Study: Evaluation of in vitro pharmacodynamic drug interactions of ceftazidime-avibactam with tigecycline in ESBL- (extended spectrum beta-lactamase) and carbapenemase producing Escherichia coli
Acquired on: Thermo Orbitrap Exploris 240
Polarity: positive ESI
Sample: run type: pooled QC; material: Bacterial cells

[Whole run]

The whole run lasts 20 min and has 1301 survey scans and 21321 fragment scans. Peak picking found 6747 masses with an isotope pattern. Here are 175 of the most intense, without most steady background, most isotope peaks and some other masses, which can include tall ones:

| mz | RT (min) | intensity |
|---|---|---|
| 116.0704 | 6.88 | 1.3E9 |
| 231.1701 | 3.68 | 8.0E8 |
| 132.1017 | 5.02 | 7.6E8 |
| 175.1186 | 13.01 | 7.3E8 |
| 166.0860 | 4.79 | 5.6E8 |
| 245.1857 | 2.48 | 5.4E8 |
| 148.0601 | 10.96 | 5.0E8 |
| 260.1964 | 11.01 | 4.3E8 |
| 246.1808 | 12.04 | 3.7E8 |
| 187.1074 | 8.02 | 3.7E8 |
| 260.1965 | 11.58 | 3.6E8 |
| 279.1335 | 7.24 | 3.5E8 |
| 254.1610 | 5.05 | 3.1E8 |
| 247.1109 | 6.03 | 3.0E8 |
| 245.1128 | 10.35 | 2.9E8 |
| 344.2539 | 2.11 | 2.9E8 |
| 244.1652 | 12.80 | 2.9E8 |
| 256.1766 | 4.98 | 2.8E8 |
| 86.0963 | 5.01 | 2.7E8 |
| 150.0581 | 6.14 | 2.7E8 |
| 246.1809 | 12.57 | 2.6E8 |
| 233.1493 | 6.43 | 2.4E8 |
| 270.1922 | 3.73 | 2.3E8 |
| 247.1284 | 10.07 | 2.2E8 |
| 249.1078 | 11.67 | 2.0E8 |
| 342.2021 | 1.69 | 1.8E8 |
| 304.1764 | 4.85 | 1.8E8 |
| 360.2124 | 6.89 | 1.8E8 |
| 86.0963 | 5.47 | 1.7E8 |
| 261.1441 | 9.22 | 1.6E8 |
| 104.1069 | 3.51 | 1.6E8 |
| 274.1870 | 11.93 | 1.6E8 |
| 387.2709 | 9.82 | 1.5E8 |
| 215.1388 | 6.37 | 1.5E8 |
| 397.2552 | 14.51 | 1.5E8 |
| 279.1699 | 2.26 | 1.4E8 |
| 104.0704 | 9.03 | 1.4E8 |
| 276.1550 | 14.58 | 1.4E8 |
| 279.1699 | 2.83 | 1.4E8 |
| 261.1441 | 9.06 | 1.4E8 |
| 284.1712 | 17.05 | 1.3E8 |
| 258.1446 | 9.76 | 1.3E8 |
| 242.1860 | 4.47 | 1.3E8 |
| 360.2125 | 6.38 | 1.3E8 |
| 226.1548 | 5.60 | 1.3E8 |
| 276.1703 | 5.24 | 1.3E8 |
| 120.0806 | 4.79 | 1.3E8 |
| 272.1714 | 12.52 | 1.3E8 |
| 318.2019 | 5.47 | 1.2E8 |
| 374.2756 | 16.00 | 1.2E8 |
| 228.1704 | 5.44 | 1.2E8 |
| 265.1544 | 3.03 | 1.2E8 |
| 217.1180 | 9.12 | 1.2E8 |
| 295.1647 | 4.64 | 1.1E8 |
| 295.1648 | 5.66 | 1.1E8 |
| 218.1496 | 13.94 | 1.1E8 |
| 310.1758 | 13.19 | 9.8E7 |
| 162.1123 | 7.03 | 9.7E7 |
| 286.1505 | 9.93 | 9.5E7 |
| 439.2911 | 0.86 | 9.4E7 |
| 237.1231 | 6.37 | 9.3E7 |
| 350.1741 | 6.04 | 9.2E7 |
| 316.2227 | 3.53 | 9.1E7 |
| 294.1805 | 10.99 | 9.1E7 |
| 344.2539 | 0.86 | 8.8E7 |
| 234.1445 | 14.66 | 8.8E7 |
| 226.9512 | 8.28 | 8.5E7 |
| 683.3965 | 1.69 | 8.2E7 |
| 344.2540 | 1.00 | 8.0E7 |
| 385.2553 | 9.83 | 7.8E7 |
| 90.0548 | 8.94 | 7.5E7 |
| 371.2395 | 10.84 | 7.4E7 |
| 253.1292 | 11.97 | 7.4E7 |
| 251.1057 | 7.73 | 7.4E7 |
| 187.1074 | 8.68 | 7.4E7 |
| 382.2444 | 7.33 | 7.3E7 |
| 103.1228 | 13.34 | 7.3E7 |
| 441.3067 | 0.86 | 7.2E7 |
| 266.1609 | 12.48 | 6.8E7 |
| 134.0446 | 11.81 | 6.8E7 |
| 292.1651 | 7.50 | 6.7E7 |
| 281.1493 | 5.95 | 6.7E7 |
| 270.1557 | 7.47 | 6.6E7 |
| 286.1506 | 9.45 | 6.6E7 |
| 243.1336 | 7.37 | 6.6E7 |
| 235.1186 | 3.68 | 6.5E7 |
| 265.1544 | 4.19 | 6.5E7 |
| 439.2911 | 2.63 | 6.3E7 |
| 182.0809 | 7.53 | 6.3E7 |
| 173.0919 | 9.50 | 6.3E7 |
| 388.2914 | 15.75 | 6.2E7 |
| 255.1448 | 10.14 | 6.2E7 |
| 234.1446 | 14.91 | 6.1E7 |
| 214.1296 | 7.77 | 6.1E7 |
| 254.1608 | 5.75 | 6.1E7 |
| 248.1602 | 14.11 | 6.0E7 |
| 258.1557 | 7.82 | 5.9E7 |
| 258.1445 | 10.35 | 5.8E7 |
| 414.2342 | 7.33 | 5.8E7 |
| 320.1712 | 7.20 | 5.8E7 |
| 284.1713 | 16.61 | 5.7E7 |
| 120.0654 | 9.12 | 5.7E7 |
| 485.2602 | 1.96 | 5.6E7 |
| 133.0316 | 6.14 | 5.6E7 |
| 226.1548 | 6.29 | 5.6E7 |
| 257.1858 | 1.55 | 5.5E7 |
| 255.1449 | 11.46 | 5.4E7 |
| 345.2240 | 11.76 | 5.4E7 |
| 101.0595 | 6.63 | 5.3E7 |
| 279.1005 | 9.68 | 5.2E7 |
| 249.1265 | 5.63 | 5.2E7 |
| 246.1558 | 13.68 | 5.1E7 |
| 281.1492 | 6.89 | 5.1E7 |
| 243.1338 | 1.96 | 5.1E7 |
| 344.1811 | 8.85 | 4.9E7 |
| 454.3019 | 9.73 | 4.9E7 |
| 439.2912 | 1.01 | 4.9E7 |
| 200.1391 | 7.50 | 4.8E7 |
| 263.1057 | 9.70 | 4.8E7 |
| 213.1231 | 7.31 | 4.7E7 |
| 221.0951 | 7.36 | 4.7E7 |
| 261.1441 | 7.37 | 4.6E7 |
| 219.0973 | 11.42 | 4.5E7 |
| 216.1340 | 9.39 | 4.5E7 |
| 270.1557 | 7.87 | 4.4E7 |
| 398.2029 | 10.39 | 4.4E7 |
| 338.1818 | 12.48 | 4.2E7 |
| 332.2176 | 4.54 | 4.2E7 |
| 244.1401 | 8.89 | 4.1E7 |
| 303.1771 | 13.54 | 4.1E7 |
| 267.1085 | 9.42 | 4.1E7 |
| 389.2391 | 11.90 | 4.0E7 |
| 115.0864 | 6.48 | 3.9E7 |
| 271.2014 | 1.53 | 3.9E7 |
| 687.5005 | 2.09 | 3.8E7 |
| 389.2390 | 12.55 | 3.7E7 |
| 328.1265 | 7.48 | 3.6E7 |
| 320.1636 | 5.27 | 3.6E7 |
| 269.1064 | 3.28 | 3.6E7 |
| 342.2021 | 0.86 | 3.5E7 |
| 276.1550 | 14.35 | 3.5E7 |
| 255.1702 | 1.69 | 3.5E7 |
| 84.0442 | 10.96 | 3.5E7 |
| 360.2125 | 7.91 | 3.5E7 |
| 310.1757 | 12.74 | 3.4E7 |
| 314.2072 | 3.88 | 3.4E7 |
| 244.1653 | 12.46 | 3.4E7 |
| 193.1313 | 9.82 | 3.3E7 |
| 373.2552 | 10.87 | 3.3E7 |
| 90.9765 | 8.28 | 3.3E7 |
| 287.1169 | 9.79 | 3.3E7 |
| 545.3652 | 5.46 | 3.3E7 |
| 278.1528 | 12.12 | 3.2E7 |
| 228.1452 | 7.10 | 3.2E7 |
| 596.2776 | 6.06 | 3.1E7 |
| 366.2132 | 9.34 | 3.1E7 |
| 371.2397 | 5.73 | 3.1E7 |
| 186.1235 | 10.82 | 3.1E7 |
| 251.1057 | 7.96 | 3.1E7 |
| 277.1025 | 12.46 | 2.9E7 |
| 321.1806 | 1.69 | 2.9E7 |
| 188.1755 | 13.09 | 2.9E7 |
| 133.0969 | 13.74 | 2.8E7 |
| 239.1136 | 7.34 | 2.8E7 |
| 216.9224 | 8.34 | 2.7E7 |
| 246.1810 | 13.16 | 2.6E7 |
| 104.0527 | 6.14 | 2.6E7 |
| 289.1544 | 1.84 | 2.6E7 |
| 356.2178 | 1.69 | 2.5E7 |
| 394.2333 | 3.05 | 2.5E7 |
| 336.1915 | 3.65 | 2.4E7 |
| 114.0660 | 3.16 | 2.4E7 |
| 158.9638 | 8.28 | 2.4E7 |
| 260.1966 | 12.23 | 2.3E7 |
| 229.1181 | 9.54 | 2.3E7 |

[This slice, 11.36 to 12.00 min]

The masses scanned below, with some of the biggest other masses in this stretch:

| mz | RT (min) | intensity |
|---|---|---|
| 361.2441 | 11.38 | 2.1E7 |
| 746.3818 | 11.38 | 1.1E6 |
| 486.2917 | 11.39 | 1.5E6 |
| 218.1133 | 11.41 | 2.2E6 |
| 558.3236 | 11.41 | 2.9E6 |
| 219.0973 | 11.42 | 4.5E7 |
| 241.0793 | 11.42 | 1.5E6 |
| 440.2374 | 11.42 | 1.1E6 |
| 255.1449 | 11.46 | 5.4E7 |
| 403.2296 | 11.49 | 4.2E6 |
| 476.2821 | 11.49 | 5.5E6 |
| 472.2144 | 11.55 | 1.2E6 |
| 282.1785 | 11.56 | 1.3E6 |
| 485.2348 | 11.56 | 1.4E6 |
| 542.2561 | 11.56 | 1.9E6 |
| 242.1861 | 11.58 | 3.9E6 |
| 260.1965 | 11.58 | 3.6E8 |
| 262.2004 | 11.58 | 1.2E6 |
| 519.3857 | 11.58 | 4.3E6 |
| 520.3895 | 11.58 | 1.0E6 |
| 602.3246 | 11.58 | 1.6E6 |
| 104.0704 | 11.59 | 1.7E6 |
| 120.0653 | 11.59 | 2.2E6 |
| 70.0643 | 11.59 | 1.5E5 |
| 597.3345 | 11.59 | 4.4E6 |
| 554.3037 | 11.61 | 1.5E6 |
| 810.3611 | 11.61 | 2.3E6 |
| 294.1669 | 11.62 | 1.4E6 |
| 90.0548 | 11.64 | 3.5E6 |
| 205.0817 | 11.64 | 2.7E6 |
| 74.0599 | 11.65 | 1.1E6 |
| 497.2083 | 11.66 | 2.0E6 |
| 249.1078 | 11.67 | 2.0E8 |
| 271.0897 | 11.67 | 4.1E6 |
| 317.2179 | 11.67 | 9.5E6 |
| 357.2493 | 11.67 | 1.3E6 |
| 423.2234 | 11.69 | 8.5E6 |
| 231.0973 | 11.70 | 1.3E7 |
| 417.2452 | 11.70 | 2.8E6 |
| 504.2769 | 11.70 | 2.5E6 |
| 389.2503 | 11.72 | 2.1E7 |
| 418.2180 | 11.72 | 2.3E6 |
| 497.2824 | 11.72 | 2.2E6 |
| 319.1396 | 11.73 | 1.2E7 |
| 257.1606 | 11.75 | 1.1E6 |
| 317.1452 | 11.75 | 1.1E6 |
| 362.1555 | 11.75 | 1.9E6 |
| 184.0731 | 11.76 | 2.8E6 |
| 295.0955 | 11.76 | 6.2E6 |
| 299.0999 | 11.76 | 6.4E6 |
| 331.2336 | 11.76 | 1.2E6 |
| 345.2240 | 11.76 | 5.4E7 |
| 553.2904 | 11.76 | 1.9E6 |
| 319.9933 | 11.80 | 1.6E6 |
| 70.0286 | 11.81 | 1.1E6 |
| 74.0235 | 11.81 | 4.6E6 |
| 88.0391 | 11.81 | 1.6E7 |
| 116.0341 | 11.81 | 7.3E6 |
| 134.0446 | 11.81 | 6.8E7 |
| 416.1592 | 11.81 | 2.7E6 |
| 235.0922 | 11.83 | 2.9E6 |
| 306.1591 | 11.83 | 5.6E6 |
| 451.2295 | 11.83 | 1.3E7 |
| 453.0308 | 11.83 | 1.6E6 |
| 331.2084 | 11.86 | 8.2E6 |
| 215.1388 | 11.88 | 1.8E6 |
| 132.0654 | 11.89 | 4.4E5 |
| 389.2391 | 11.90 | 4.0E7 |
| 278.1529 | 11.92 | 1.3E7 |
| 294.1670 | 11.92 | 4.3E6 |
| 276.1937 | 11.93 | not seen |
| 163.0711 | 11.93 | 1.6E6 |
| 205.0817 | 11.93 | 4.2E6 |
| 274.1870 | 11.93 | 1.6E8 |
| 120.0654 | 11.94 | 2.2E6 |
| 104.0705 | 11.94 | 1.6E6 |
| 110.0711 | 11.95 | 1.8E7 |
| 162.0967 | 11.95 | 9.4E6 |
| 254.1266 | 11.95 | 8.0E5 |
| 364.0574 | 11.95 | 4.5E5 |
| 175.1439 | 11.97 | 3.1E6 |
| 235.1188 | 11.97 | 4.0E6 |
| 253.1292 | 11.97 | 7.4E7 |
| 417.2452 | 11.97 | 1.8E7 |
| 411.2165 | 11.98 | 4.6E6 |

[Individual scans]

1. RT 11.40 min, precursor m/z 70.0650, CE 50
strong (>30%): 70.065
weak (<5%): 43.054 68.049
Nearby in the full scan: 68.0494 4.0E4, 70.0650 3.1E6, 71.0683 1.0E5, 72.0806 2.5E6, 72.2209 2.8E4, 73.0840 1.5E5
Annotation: Ion formula C4H8N+; adduct and structure open. May be an in-source fragment.

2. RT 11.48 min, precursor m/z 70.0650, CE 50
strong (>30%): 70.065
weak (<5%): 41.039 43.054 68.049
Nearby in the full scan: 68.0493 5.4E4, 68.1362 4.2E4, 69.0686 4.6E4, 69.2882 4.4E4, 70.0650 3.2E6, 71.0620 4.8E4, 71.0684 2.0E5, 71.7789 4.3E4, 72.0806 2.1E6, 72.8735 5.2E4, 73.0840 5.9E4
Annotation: Ion formula C4H8N+; adduct and structure open. May be an in-source fragment. (p = 0.99).
Fragment ions:
  70.065 precursor
  43.054 C3H7+ (loss of HCN)
  41.039 C3H5+ (loss of CH3N)

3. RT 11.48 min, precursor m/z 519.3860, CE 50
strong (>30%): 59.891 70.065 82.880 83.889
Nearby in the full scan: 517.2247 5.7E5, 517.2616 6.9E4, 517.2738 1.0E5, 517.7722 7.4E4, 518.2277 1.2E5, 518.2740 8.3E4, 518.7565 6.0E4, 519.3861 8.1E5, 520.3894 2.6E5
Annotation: Ion formula C24H51N6O6+; adduct and structure open. This scan alone may not settle the call. Some main peaks are unassigned, so the spectrum may be mixed.

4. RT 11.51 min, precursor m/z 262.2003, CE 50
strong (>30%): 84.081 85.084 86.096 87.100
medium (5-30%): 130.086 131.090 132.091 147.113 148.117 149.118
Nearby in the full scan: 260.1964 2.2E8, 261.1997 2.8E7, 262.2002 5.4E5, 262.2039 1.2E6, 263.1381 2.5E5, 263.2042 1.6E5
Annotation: Fragments with one fitting formula: 130.086 C6H12NO2+, 86.096 C5H12N+, 84.081 C5H10N+. Commonly read as 86.096 (leucine or isoleucine immonium), 84.081 (lysine or pipecolate immonium), though other structures fit. The spectrum may be mixed.

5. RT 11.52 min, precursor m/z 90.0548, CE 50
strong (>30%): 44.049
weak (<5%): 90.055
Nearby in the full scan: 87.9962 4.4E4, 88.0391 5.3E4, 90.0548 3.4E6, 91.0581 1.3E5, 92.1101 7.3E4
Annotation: C3H8NO2+; most likely C3H7NO2 as [M+H]+. No structure assigned. This scan alone may not settle the call. (p = 0.71).
Fragment ions:
  90.055 precursor
  44.049 C2H6N+ (loss of CH2O2)
Candidates for C3H7NO2 [M+H]+, with the chance of each:
  Alanine, CC(N)C(=O)O: 0.31
  other: 0.69

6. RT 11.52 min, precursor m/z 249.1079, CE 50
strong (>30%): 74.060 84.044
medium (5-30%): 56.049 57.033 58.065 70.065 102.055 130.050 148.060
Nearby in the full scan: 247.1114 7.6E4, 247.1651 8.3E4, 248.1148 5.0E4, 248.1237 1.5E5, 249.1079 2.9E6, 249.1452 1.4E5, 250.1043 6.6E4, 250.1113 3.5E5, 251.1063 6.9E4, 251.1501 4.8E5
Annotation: Likely Thr-Glu, CC(O)C(N)C(=O)NC(CCC(=O)O)C(=O)O or a close isomer (C9H16N2O6, [M+H]+). (p = 0.72).
Fragment ions:
  148.060 C5H10NO4+ (loss of C4H7NO2)
  130.050 C5H8NO3+ (loss of C4H9NO3)
  102.055 C4H8NO2+ (loss of C5H9NO4)
  84.044 C4H6NO+ (loss of C5H11NO5)
  74.060 C3H8NO+ (loss of C6H9NO5)
  70.065 C4H8N+ (loss of C5H9NO6)
  58.065 C3H8N+ (loss of C6H9NO6)
  57.033 C3H5O+ (loss of C6H12N2O5)
  56.049 C3H6N+ (loss of C6H11NO6)

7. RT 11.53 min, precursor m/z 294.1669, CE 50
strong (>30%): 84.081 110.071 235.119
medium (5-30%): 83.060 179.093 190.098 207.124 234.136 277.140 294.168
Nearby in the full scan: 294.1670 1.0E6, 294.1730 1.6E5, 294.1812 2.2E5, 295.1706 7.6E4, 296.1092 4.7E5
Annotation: Ion formula probably C12H20N7O2+. (p = 0.62).
Fragment ions:
  294.168 precursor
  277.140 C12H17N6O2+ (loss of NH3)
  235.119 C11H15N4O2+ (loss of CH5N3)
  234.136 C11H16N5O+ (loss of CH4N2O)
  207.124 C10H15N4O+ (loss of C2H5N3O)
  190.098 C10H12N3O+ (loss of C2H8N4O)
  179.093 C8H11N4O+ (loss of C4H9N3O)
  110.071 C5H8N3+ (loss of C7H12N4O2)
  84.081 C5H10N+
  83.060 C4H7N2+

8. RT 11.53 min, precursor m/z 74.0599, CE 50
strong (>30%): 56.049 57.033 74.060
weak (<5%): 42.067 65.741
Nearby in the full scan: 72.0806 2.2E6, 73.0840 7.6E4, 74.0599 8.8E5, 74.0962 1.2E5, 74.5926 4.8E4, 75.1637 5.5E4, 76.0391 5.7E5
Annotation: C3H8NO+; most likely C3H7NO as [M+H]+. No structure assigned. (p = 0.92).
Fragment ions:
  74.060 precursor
  57.033 C3H5O+ (loss of NH3)
  56.049 C3H6N+ (loss of H2O)
Candidates for C3H7NO [M+H]+, with the chance of each:
  Aminoacetone, CC(=O)CN: 0.46
  other: 0.54

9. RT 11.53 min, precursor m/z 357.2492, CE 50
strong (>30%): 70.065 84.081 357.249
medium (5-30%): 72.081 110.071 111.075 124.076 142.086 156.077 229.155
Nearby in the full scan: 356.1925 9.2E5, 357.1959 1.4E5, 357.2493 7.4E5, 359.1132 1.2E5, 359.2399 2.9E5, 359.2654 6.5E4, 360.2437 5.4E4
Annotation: C17H33N4O4+; most likely C17H32N4O4 as [M+H]+. No structure assigned. (p = 0.74).
Fragment ions:
  357.249 precursor
  229.155 C11H21N2O3+ (loss of C6H12N2O)
  156.077 C6H10N3O2+
  142.086 C7H12NO2+
  124.076 C7H10NO+
  110.071 C5H8N3+
  84.081 C5H10N+
  72.081 C4H10N+
  70.065 C4H8N+

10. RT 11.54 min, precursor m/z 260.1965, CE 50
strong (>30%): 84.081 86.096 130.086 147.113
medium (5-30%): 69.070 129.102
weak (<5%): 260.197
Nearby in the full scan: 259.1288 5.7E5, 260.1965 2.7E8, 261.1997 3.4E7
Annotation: Tentatively H-Lys-Leu-OH, CC(C)CC(NC(=O)C(N)CCCCN)C(=O)O or a related isomer (C12H25N3O3, [M+H]+). (p = 0.55).
Fragment ions:
  260.197 precursor
  147.113 C6H15N2O2+ (loss of C6H11NO)
  130.086 C6H12NO2+ (loss of C6H14N2O)
  129.102 C6H13N2O+ (loss of C6H13NO2)
  86.096 C5H12N+ (loss of C7H14N2O3)
  84.081 C5H10N+ (loss of C7H16N2O3)
  69.070 C5H9+ (loss of C7H17N3O3)

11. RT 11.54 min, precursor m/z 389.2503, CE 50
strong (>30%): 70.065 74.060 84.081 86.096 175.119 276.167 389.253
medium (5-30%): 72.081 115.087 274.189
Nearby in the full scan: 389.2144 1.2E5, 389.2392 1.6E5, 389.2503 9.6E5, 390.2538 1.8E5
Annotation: Tentatively Ile-Thr-Arg, CCC(C)C(N)C(=O)NC(C(=O)NC(CCCN=C(N)N)C(=O)O)C(C)O or a related isomer (C16H32N6O5, [M+H]+). (p = 0.52).
Fragment ions:
  389.253 precursor
  276.167 C10H22N5O4+ (loss of C6H11NO)
  175.119 C6H15N4O2+
  115.087 C5H11N2O+
  86.096 C5H12N+
  84.081 C5H10N+
  74.060 C3H8NO+
  72.081 C4H10N+
  70.065 C4H8N+
Candidates for C16H32N6O5 [M+H]+, with the chance of each:
  Ile-Thr-Arg, CCC(C)C(N)C(=O)NC(C(=O)NC(CCCN=C(N)N)C(=O)O)C(C)O: 0.33
  leucylthreonylarginine, CC(C)CC(N)C(=O)NC(C(=O)NC(CCCN=C(N)N)C(=O)O)C(C)O: 0.03
  other: 0.64

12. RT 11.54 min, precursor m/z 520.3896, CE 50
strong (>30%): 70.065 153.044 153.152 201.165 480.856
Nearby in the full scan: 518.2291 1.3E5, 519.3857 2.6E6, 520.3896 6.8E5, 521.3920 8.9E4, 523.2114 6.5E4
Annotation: Ion formula C24H51N6O6+; adduct and structure open. What was isolated is the M+1 isotope of that ion. (p = 0.91)

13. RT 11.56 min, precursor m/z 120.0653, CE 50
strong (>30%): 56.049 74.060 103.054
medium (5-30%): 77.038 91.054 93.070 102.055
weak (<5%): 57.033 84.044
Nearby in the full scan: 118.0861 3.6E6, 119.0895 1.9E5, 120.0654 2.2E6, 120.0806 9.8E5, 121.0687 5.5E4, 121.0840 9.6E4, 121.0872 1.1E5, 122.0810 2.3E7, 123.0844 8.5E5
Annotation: C4H10NO3+; most likely C4H9NO3 as [M+H]+. No structure assigned. (p = 0.97).
Fragment ions:
  102.055 C4H8NO2+ (loss of H2O)
  84.044 C4H6NO+ (loss of 2 H2O)
  74.060 C3H8NO+ (loss of CH2O2)
  57.033 C3H5O+ (loss of CH5NO2)
  56.049 C3H6N+ (loss of CH2O2 + H2O)
Candidates for C4H9NO3 [M+H]+, with the chance of each:
  threonine, CC(O)C(N)C(=O)O: 0.30
  O=C(O)CNCCO: 0.07
  other: 0.63

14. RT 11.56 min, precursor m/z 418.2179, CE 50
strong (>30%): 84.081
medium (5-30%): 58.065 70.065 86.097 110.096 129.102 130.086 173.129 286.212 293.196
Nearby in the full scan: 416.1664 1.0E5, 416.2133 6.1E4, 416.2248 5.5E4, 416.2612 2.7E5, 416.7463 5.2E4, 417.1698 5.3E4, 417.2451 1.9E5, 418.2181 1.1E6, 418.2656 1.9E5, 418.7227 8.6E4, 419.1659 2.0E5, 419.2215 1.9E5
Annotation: Ranked ion formulas (unconfirmed): C18H32N3O8+, score 0.89. Top candidate: [M+H]+ of C18H31N3O8. If C18H32N3O8+: assigned product ions: 293.196 C14H29O6+, 286.212 C14H28N3O3+, 173.129 C8H17N2O2+, 130.086 C6H12NO2+, 129.102 C6H13N2O+, 110.096 C7H12N+, 86.097 C5H12N+, 84.081 C5H10N+, 70.065 C4H8N+, 58.065 C3H8N+.

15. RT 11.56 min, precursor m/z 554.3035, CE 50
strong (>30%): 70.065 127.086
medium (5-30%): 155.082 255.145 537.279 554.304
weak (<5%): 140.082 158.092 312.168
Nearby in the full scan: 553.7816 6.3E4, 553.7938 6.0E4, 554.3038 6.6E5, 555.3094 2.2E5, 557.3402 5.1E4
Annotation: Tentatively CC(NC(=O)C1CCCN1C(=O)CN)C(=O)NCC(=O)N1CCCC1C(=O)NC(CCCN=C(N)N)C(=O)O or a related isomer (C23H39N9O7, [M+H]+). (p = 0.50).
Fragment ions:
  554.304 precursor
  537.279 C23H37N8O7+ (loss of NH3)
  255.145 C11H19N4O3+
  158.092 C6H12N3O2+
  155.082 C7H11N2O2+
  140.082 C6H10N3O+
  127.086 C6H11N2O+
  70.065 C4H8N+
Candidates for C23H39N9O7 [M+H]+, with the chance of each:
  CC(NC(=O)C1CCCN1C(=O)CN)C(=O)NCC(=O)N1CCCC1C(=O)NC(CCCN=C(N)N)C(=O)O: 0.33
  other: 0.67

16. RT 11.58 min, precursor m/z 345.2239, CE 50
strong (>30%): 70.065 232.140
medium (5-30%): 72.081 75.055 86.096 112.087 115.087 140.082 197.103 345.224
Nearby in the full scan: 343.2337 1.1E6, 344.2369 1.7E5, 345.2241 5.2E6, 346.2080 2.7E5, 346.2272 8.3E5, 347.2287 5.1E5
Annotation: Tentatively Gly-Arg-Ile, CCC(C)C(NC(=O)C(CCCN=C(N)N)NC(=O)CN)C(=O)O or a related isomer (C14H28N6O4, [M+H]+). (p = 0.51).
Fragment ions:
  345.224 precursor
  232.140 C8H18N5O3+ (loss of C6H11NO)
  197.103 C8H13N4O2+ (loss of C6H16N2O2)
  140.082 C6H10N3O+
  115.087 C5H11N2O+
  112.087 C5H10N3+
  86.096 C5H12N+
  75.055 C2H7N2O+
  72.081 C4H10N+
  70.065 C4H8N+

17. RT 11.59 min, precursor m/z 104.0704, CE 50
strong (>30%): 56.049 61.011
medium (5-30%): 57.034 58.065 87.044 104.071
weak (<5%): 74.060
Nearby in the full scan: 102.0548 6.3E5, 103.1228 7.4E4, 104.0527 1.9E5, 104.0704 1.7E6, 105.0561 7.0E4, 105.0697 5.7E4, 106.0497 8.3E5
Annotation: C4H10NO2+; most likely C4H9NO2 as [M+H]+. No structure assigned. (p = 0.86).
Fragment ions:
  104.071 precursor
  87.044 C4H7O2+ (loss of NH3)
  74.060 C3H8NO+ (loss of CH2O)
  58.065 C3H8N+ (loss of CH2O2)
  57.034 C3H5O+ (loss of CH5NO)
  56.049 C3H6N+ (loss of CH4O2)
Candidates for C4H9NO2 [M+H]+, with the chance of each:
  (3-aminooxetan-3-yl)methanol, NC1(CO)COC1: 0.11
  other: 0.89

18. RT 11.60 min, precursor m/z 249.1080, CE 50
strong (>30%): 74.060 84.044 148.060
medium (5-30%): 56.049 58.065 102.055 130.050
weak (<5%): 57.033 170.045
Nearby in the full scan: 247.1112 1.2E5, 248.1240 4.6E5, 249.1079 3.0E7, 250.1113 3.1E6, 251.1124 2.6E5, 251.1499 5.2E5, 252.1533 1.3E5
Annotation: Likely Thr-Glu, CC(O)C(N)C(=O)NC(CCC(=O)O)C(=O)O or a close isomer (C9H16N2O6, [M+H]+). (p = 0.72).
Fragment ions:
  170.045 C7H8NO4+
  148.060 C5H10NO4+ (loss of C4H7NO2)
  130.050 C5H8NO3+ (loss of C4H9NO3)
  102.055 C4H8NO2+ (loss of C5H9NO4)
  84.044 C4H6NO+ (loss of C5H11NO5)
  74.060 C3H8NO+ (loss of C6H9NO5)
  58.065 C3H8N+ (loss of C6H9NO6)
  57.033 C3H5O+ (loss of C6H12N2O5)
  56.049 C3H6N+ (loss of C6H11NO6)

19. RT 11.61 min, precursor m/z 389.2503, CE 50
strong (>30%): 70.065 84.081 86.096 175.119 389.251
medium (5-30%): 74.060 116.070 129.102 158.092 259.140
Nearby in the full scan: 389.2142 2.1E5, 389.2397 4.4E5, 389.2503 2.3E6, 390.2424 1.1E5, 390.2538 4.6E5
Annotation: Tentatively Ile-Thr-Arg, CCC(C)C(N)C(=O)NC(C(=O)NC(CCCN=C(N)N)C(=O)O)C(C)O or a related isomer (C16H32N6O5, [M+H]+). (p = 0.52). Class: Polypeptides.
Fragment ions:
  389.251 precursor
  259.140 C10H19N4O4+ (loss of C6H14N2O)
  175.119 C6H15N4O2+
  158.092 C6H12N3O2+
  129.102 C6H13N2O+
  116.070 C5H10NO2+
  86.096 C5H12N+
  84.081 C5H10N+
  74.060 C3H8NO+
  70.065 C4H8N+
Candidates for C16H32N6O5 [M+H]+, with the chance of each:
  Ile-Thr-Arg, CCC(C)C(N)C(=O)NC(C(=O)NC(CCCN=C(N)N)C(=O)O)C(C)O: 0.33
  leucylthreonylarginine, CC(C)CC(N)C(=O)NC(C(=O)NC(CCCN=C(N)N)C(=O)O)C(C)O: 0.03
  other: 0.64

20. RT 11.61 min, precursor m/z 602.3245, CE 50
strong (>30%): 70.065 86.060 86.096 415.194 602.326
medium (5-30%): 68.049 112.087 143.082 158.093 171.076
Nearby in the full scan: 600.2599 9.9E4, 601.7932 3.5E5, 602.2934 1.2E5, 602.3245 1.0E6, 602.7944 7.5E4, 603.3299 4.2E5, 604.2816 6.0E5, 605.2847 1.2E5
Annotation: C24H44N9O9+; most likely C24H43N9O9 as [M+H]+. No structure assigned. (p = 0.85).
Fragment ions:
  602.326 precursor
  171.076 C7H11N2O3+
  158.093 C6H12N3O2+
  143.082 C6H11N2O2+
  112.087 C5H10N3+
  86.096 C5H12N+
  86.060 C4H8NO+
  70.065 C4H8N+
  68.049 C4H6N+

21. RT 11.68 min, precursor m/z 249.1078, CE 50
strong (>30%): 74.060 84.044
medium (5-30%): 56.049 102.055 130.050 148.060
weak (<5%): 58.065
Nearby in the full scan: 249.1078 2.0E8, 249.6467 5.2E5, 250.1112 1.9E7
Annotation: Ion formula C9H17N2O6+; adduct and structure open. (p = 1.00).
Fragment ions:
  148.060 C5H10NO4+ (loss of C4H7NO2)
  130.050 C5H8NO3+ (loss of C4H9NO3)
  102.055 C4H8NO2+ (loss of C5H9NO4)
  84.044 C4H6NO+ (loss of C5H11NO5)
  74.060 C3H8NO+ (loss of C6H9NO5)
  58.065 C3H8N+ (loss of C6H9NO6)
  56.049 C3H6N+ (loss of C6H11NO6)

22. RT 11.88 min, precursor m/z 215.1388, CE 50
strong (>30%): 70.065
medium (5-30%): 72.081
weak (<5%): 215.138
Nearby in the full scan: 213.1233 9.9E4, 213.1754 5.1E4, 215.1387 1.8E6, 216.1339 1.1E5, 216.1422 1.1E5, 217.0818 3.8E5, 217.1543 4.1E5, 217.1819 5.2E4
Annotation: Likely H-Pro-Val-OH, CC(C)C(NC(=O)C1CCCN1)C(=O)O or a close isomer (C10H18N2O3, [M+H]+). (p = 0.77). Class: Carboxylic acids and derivatives.
Fragment ions:
  215.138 precursor
  72.081 C4H10N+ (loss of C6H9NO3)
  70.065 C4H8N+ (loss of C6H11NO3)

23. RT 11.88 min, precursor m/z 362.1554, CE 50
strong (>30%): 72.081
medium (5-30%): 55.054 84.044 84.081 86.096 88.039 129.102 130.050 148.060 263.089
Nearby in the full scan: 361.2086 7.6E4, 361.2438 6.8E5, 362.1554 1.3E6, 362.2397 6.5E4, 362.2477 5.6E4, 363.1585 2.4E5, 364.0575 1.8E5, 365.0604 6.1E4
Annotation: Tentatively Val-Asp-Glu, CC(C)C(N)C(=O)NC(CC(=O)O)C(=O)NC(CCC(=O)O)C(=O)O or a related isomer (C14H23N3O8, [M+H]+). (p = 0.62). Class: Polypeptides.
Fragment ions:
  148.060 C5H10NO4+
  130.050 C5H8NO3+
  129.102 C6H13N2O+
  88.039 C3H6NO2+
  86.096 C5H12N+
  84.081 C5H10N+
  84.044 C4H6NO+
  72.081 C4H10N+
  55.054 C4H7+

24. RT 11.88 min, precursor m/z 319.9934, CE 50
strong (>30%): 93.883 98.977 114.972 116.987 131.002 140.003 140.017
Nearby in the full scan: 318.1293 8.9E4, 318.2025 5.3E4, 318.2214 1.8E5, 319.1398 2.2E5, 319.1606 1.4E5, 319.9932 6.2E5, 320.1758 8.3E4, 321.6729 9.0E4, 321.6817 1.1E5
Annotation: Likely inorganic or metal-containing ion. (p = 0.65)

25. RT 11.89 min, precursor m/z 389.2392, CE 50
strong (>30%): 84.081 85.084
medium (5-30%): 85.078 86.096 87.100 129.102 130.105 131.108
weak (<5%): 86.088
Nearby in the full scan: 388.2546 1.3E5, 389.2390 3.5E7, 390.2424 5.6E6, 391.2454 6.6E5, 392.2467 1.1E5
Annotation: Tentatively Lys-Ile-Glu, CCC(C)C(NC(=O)C(N)CCCCN)C(=O)NC(CCC(=O)O)C(=O)O or a related isomer (C17H32N4O6, [M+H]+). (p = 0.51).
Fragment ions:
  129.102 C6H13N2O+
  86.096 C5H12N+
  84.081 C5H10N+
Candidates for C17H32N4O6 [M+H]+, with the chance of each:
  Lys-Ile-Glu, CCC(C)C(NC(=O)C(N)CCCCN)C(=O)NC(CCC(=O)O)C(=O)O: 0.17
  Lys-Leu-Glu, CC(C)CC(NC(=O)C(N)CCCCN)C(=O)NC(CCC(=O)O)C(=O)O: 0.06
  other: 0.77

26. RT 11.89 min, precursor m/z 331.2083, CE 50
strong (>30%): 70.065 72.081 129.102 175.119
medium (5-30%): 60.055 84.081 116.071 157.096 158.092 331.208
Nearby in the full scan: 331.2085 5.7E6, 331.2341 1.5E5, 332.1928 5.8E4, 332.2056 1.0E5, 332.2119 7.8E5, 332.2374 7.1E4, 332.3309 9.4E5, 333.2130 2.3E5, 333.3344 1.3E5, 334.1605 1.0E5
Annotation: Tentatively glycylvalylarginine, CC(C)C(NC(=O)CN)C(=O)NC(CCCN=C(N)N)C(=O)O or a related isomer (C13H26N6O4, [M+H]+). (p = 0.52). Class: Polypeptides.
Fragment ions:
  331.208 precursor
  175.119 C6H15N4O2+ (loss of C7H12N2O2)
  158.092 C6H12N3O2+ (loss of C7H15N3O2)
  157.096 C7H13N2O2+ (loss of C6H14N4O2)
  129.102 C6H13N2O+
  116.071 C5H10NO2+
  84.081 C5H10N+
  72.081 C4H10N+
  70.065 C4H8N+

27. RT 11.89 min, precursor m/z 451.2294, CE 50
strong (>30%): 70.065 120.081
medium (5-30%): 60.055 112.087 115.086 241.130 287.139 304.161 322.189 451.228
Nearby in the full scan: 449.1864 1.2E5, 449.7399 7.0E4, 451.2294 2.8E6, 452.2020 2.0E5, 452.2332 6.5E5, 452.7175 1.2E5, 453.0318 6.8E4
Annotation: Tentatively Arg-Phe-Glu, NC(N)=NCCCC(N)C(=O)NC(Cc1ccccc1)C(=O)NC(CCC(=O)O)C(=O)O or a related isomer (C20H30N6O6, [M+H]+). (p = 0.52).
Fragment ions:
  451.228 precursor
  304.161 C11H22N5O5+ (loss of C9H9NO)
  287.139 C16H19N2O3+ (loss of C4H12N4O3)
  241.130 C10H17N4O3+
  120.081 C8H10N+
  115.086 C5H11N2O+
  112.087 C5H10N3+
  70.065 C4H8N+

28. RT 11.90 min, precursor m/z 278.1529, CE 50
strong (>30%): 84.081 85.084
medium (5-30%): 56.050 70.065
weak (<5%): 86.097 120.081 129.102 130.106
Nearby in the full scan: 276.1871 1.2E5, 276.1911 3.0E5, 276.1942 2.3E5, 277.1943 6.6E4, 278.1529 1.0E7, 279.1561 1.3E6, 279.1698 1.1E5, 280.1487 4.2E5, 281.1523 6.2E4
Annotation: C11H24N3O3S+; most likely C11H23N3O3S as [M+H]+. No structure assigned. (p = 0.84). Class: Carboxylic acids and derivatives.
Fragment ions:
  129.102 C6H13N2O+ (loss of C5H11NO2S)
  120.081 C8H10N+
  86.097 C5H12N+ (loss of C6H12N2O3S)
  84.081 C5H10N+ (loss of C6H14N2O3S)
  70.065 C4H8N+
  56.050 C3H6N+
Candidates for C11H23N3O3S [M+H]+, with the chance of each:
  Lys-Met, CSCCC(NC(=O)C(N)CCCCN)C(=O)O: 0.30
  other: 0.70

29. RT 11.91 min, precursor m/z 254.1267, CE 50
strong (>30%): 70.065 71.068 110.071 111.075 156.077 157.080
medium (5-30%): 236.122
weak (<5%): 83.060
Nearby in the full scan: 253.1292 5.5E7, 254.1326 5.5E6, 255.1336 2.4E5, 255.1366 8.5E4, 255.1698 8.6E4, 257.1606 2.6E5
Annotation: Fragments with one fitting formula: 156.077 C6H10N3O2+, 110.071 C5H8N3+, 70.065 C4H8N+. Commonly read as 110.071 (histidine immonium), 70.065 (proline immonium), though other structures fit. The spectrum may be mixed.

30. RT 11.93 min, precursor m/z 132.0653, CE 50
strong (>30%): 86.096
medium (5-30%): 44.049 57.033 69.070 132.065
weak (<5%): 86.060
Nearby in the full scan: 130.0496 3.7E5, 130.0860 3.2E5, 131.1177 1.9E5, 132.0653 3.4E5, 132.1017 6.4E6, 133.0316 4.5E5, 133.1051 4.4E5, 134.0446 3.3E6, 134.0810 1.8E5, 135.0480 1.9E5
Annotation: Ion formula C5H10NO3+; adduct and structure open. Some main peaks are unassigned, so the spectrum may be mixed. The spectrum may be mixed.

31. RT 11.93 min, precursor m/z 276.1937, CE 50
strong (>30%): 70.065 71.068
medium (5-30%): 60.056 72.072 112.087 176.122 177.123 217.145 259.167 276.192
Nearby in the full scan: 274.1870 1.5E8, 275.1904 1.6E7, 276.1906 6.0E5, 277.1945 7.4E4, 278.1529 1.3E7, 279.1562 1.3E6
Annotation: C11H24N5O3+; most likely C11H23N5O3 as [M+H]+. No structure assigned. What was isolated is the M+2 isotope of that ion. (p = 0.83)

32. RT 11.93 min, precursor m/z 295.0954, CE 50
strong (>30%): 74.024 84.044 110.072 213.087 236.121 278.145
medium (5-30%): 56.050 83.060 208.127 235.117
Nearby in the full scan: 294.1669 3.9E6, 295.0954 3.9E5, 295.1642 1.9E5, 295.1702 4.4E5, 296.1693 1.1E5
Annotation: C10H19N2O6S+; most likely C10H18N2O6S as [M+H]+. No structure assigned. (p = 0.84) The spectrum may be mixed.
Fragment ions:
  235.117 C10H19O6+ (loss of N2S)
  213.087 C9H13N2O4+
  84.044 C4H6NO+
  83.060 C4H7N2+
  74.024 C2H4NO2+
  56.050 C3H6N+
Candidates for C10H18N2O6S [M+H]+, with the chance of each:
  gamma-Glutamyl-methionine sulfoxide, C[S+]([O-])CCC(NC(=O)CCC(N)C(=O)O)C(=O)O: 0.05
  C[S+]([O-])CCC(NC(=O)C(N)CCC(=O)O)C(=O)O: 0.05
  other: 0.90

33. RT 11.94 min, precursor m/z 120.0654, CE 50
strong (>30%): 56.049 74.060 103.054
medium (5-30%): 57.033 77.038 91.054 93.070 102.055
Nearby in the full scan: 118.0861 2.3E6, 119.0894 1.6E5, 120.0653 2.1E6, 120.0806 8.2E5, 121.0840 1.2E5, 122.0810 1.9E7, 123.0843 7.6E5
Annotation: Ion formula C4H10NO3+; adduct and structure open. (p = 1.00). Class: Carboxylic acids and derivatives.
Fragment ions:
  102.055 C4H8NO2+ (loss of H2O)
  74.060 C3H8NO+ (loss of CH2O2)
  57.033 C3H5O+ (loss of CH5NO2)
  56.049 C3H6N+ (loss of CH2O2 + H2O)

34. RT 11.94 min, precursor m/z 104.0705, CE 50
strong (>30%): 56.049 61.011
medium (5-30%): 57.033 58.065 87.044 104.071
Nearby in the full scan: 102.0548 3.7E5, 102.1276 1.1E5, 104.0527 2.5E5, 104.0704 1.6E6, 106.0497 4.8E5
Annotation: C4H10NO2+; most likely C4H9NO2 as [M+H]+. No structure assigned. (p = 0.86).
Fragment ions:
  104.071 precursor
  87.044 C4H7O2+ (loss of NH3)
  58.065 C3H8N+ (loss of CH2O2)
  57.033 C3H5O+ (loss of CH5NO)
  56.049 C3H6N+ (loss of CH4O2)
Candidates for C4H9NO2 [M+H]+, with the chance of each:
  (3-aminooxetan-3-yl)methanol, NC1(CO)COC1: 0.11
  other: 0.89

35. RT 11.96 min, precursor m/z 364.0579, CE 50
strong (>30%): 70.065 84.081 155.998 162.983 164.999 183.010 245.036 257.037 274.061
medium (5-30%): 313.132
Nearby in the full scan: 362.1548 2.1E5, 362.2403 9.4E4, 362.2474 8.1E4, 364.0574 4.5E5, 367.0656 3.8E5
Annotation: Fragments with one fitting formula: 84.081 C5H10N+, 70.065 C4H8N+. Commonly read as 84.081 (lysine or pipecolate immonium), 70.065 (proline immonium), though other structures fit.

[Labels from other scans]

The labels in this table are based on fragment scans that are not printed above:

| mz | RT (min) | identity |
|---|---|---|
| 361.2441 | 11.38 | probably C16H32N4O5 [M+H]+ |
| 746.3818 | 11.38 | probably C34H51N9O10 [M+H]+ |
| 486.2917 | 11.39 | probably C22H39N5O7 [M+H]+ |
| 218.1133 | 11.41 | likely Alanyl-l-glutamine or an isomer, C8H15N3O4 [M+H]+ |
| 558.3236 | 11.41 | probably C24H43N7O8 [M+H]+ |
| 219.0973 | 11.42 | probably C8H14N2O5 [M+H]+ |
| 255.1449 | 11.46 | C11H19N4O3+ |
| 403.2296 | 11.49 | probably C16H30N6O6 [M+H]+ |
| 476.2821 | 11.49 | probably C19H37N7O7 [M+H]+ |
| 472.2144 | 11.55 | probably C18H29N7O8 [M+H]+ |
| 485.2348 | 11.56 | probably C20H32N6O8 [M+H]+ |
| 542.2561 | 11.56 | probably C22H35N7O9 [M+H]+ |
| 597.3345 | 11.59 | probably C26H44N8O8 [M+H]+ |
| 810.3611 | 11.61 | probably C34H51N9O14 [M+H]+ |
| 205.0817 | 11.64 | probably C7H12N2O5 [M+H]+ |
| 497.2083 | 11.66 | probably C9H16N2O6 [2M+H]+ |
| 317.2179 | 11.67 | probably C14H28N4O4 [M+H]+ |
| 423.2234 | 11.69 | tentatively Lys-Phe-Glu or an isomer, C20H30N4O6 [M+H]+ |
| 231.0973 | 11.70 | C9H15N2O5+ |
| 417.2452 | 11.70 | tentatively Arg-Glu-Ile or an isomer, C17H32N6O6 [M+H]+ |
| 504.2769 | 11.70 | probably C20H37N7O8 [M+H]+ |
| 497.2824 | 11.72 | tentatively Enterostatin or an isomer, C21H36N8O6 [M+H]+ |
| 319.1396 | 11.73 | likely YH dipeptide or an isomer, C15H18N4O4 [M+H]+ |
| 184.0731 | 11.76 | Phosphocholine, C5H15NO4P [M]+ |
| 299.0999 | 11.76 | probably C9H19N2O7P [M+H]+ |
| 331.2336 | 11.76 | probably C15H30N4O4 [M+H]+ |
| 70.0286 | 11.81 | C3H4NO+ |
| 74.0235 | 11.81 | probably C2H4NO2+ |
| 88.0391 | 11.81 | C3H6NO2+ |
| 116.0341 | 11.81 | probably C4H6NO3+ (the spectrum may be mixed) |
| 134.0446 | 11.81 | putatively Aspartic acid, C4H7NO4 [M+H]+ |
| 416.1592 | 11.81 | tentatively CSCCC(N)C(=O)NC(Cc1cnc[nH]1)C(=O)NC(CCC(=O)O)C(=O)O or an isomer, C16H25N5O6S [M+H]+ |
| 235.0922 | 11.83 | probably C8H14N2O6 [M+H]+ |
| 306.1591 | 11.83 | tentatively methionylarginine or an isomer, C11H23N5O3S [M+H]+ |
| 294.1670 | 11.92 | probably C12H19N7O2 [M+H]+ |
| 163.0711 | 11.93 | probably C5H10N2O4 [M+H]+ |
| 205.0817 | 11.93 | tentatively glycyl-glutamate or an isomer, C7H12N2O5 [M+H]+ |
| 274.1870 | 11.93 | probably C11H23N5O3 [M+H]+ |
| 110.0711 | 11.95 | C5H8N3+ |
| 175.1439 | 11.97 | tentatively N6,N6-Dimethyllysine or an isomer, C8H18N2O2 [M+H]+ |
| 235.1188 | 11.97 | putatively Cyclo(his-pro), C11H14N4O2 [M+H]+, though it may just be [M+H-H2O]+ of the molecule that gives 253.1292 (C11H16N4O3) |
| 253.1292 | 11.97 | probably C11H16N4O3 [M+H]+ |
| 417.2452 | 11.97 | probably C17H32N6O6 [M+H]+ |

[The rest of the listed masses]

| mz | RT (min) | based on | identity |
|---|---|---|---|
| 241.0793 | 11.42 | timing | probably [M+Na]+ of the molecule that gives 219.0973 (C8H14N2O5) |
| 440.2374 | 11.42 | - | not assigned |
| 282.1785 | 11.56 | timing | probably [M+Na]+ of the molecule that gives 260.1965 (tentatively H-Lys-Leu-OH or an isomer) |
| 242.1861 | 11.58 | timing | probably [M+H-H2O]+ of the molecule that gives 260.1965 (tentatively H-Lys-Leu-OH or an isomer) |
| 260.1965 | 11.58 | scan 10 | tentatively H-Lys-Leu-OH or an isomer, C12H25N3O3 [M+H]+ |
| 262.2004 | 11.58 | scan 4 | not assigned |
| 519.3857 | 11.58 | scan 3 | probably C24H51N6O6+ (the spectrum may be mixed) |
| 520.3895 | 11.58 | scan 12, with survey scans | probably an isotope peak of 519.3857 |
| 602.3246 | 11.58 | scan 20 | probably C24H43N9O9 [M+H]+ |
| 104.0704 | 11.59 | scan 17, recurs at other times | probably C4H9NO2 [M+H]+ (perhaps background, or a peak's tail) |
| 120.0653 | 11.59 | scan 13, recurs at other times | probably C4H9NO3 [M+H]+ (perhaps background, or a peak's tail) |
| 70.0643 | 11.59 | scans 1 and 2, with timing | C4H8N+, probably an in-source fragment of the molecule that gives 554.3037 (C23H39N9O7) |
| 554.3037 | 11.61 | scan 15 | tentatively CC(NC(=O)C1CCCN1C(=O)CN)C(=O)NCC(=O)N1CCCC1C(=O)NC(CCCN=C(N)N)C(=O)O or an isomer, C23H39N9O7 [M+H]+ |
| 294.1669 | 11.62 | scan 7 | tentatively C12H20N7O2+ |
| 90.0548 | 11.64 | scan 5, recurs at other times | probably C3H7NO2 [M+H]+ (perhaps background, or a peak's tail) |
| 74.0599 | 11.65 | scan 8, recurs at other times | probably C3H7NO [M+H]+ (perhaps background, or a peak's tail) |
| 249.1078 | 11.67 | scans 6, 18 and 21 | likely Thr-Glu or an isomer, C9H16N2O6 [M+H]+ |
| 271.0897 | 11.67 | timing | probably [M+Na]+ of the molecule that gives 249.1078 (likely Thr-Glu or an isomer) |
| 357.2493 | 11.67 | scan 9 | probably C17H32N4O4 [M+H]+ |
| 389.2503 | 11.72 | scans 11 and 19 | tentatively Ile-Thr-Arg or an isomer, C16H32N6O5 [M+H]+ |
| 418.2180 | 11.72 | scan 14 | not assigned |
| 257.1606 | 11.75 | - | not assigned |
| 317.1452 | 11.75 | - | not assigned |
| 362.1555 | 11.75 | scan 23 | tentatively Val-Asp-Glu or an isomer, C14H23N3O8 [M+H]+ |
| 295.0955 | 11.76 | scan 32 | probably C10H18N2O6S [M+H]+ (the spectrum may be mixed) |
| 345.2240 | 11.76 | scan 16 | tentatively Gly-Arg-Ile or an isomer, C14H28N6O4 [M+H]+ |
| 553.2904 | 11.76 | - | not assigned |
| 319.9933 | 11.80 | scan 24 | probably an inorganic or metal-containing ion |
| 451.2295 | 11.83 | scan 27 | tentatively Arg-Phe-Glu or an isomer, C20H30N6O6 [M+H]+ |
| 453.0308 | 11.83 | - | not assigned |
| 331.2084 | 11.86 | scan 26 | tentatively glycylvalylarginine or an isomer, C13H26N6O4 [M+H]+ |
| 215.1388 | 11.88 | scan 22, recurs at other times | likely H-Pro-Val-OH or an isomer, C10H18N2O3 [M+H]+ (perhaps background, or a peak's tail) |
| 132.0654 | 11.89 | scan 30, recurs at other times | probably C5H10NO3+ (the spectrum may be mixed) (perhaps background, or a peak's tail) |
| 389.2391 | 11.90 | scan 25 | tentatively Lys-Ile-Glu or an isomer, C17H32N4O6 [M+H]+ |
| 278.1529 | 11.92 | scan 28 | probably C11H23N3O3S [M+H]+ |
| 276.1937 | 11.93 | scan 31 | perhaps an isotope peak of C11H24N5O3+ (not in the survey scan, so doubtful) |
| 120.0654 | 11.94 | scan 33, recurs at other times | C4H10NO3+ (perhaps background, or a peak's tail) |
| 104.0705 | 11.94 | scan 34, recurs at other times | probably C4H9NO2 [M+H]+ (perhaps background, or a peak's tail) |
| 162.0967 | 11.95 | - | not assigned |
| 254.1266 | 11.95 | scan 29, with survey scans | probably an isotope peak of 253.1292 |
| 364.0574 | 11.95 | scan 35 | not assigned |
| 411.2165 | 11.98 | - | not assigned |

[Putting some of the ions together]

- At 11.42 min, 2 masses probably come from one molecule, C8H14N2O5: 219.0973 [M+H]+ and 241.0793 [M+Na]+.
- At 11.58 min, 3 masses probably come from one molecule, tentatively H-Lys-Leu-OH or an isomer (C12H25N3O3): 260.1965 [M+H]+, 282.1785 [M+Na]+ and 242.1861 [M+H-H2O]+.
- At 11.61 min, 2 masses probably come from one molecule, tentatively CC(NC(=O)C1CCCN1C(=O)CN)C(=O)NCC(=O)N1CCCC1C(=O)NC(CCCN=C(N)N)C(=O)O or an isomer (C23H39N9O7): 554.3037 [M+H]+ and 70.0643 fragment.
- At 11.67 min, 2 masses probably come from one molecule, likely Thr-Glu or an isomer (C9H16N2O6): 249.1078 [M+H]+ and 271.0897 [M+Na]+.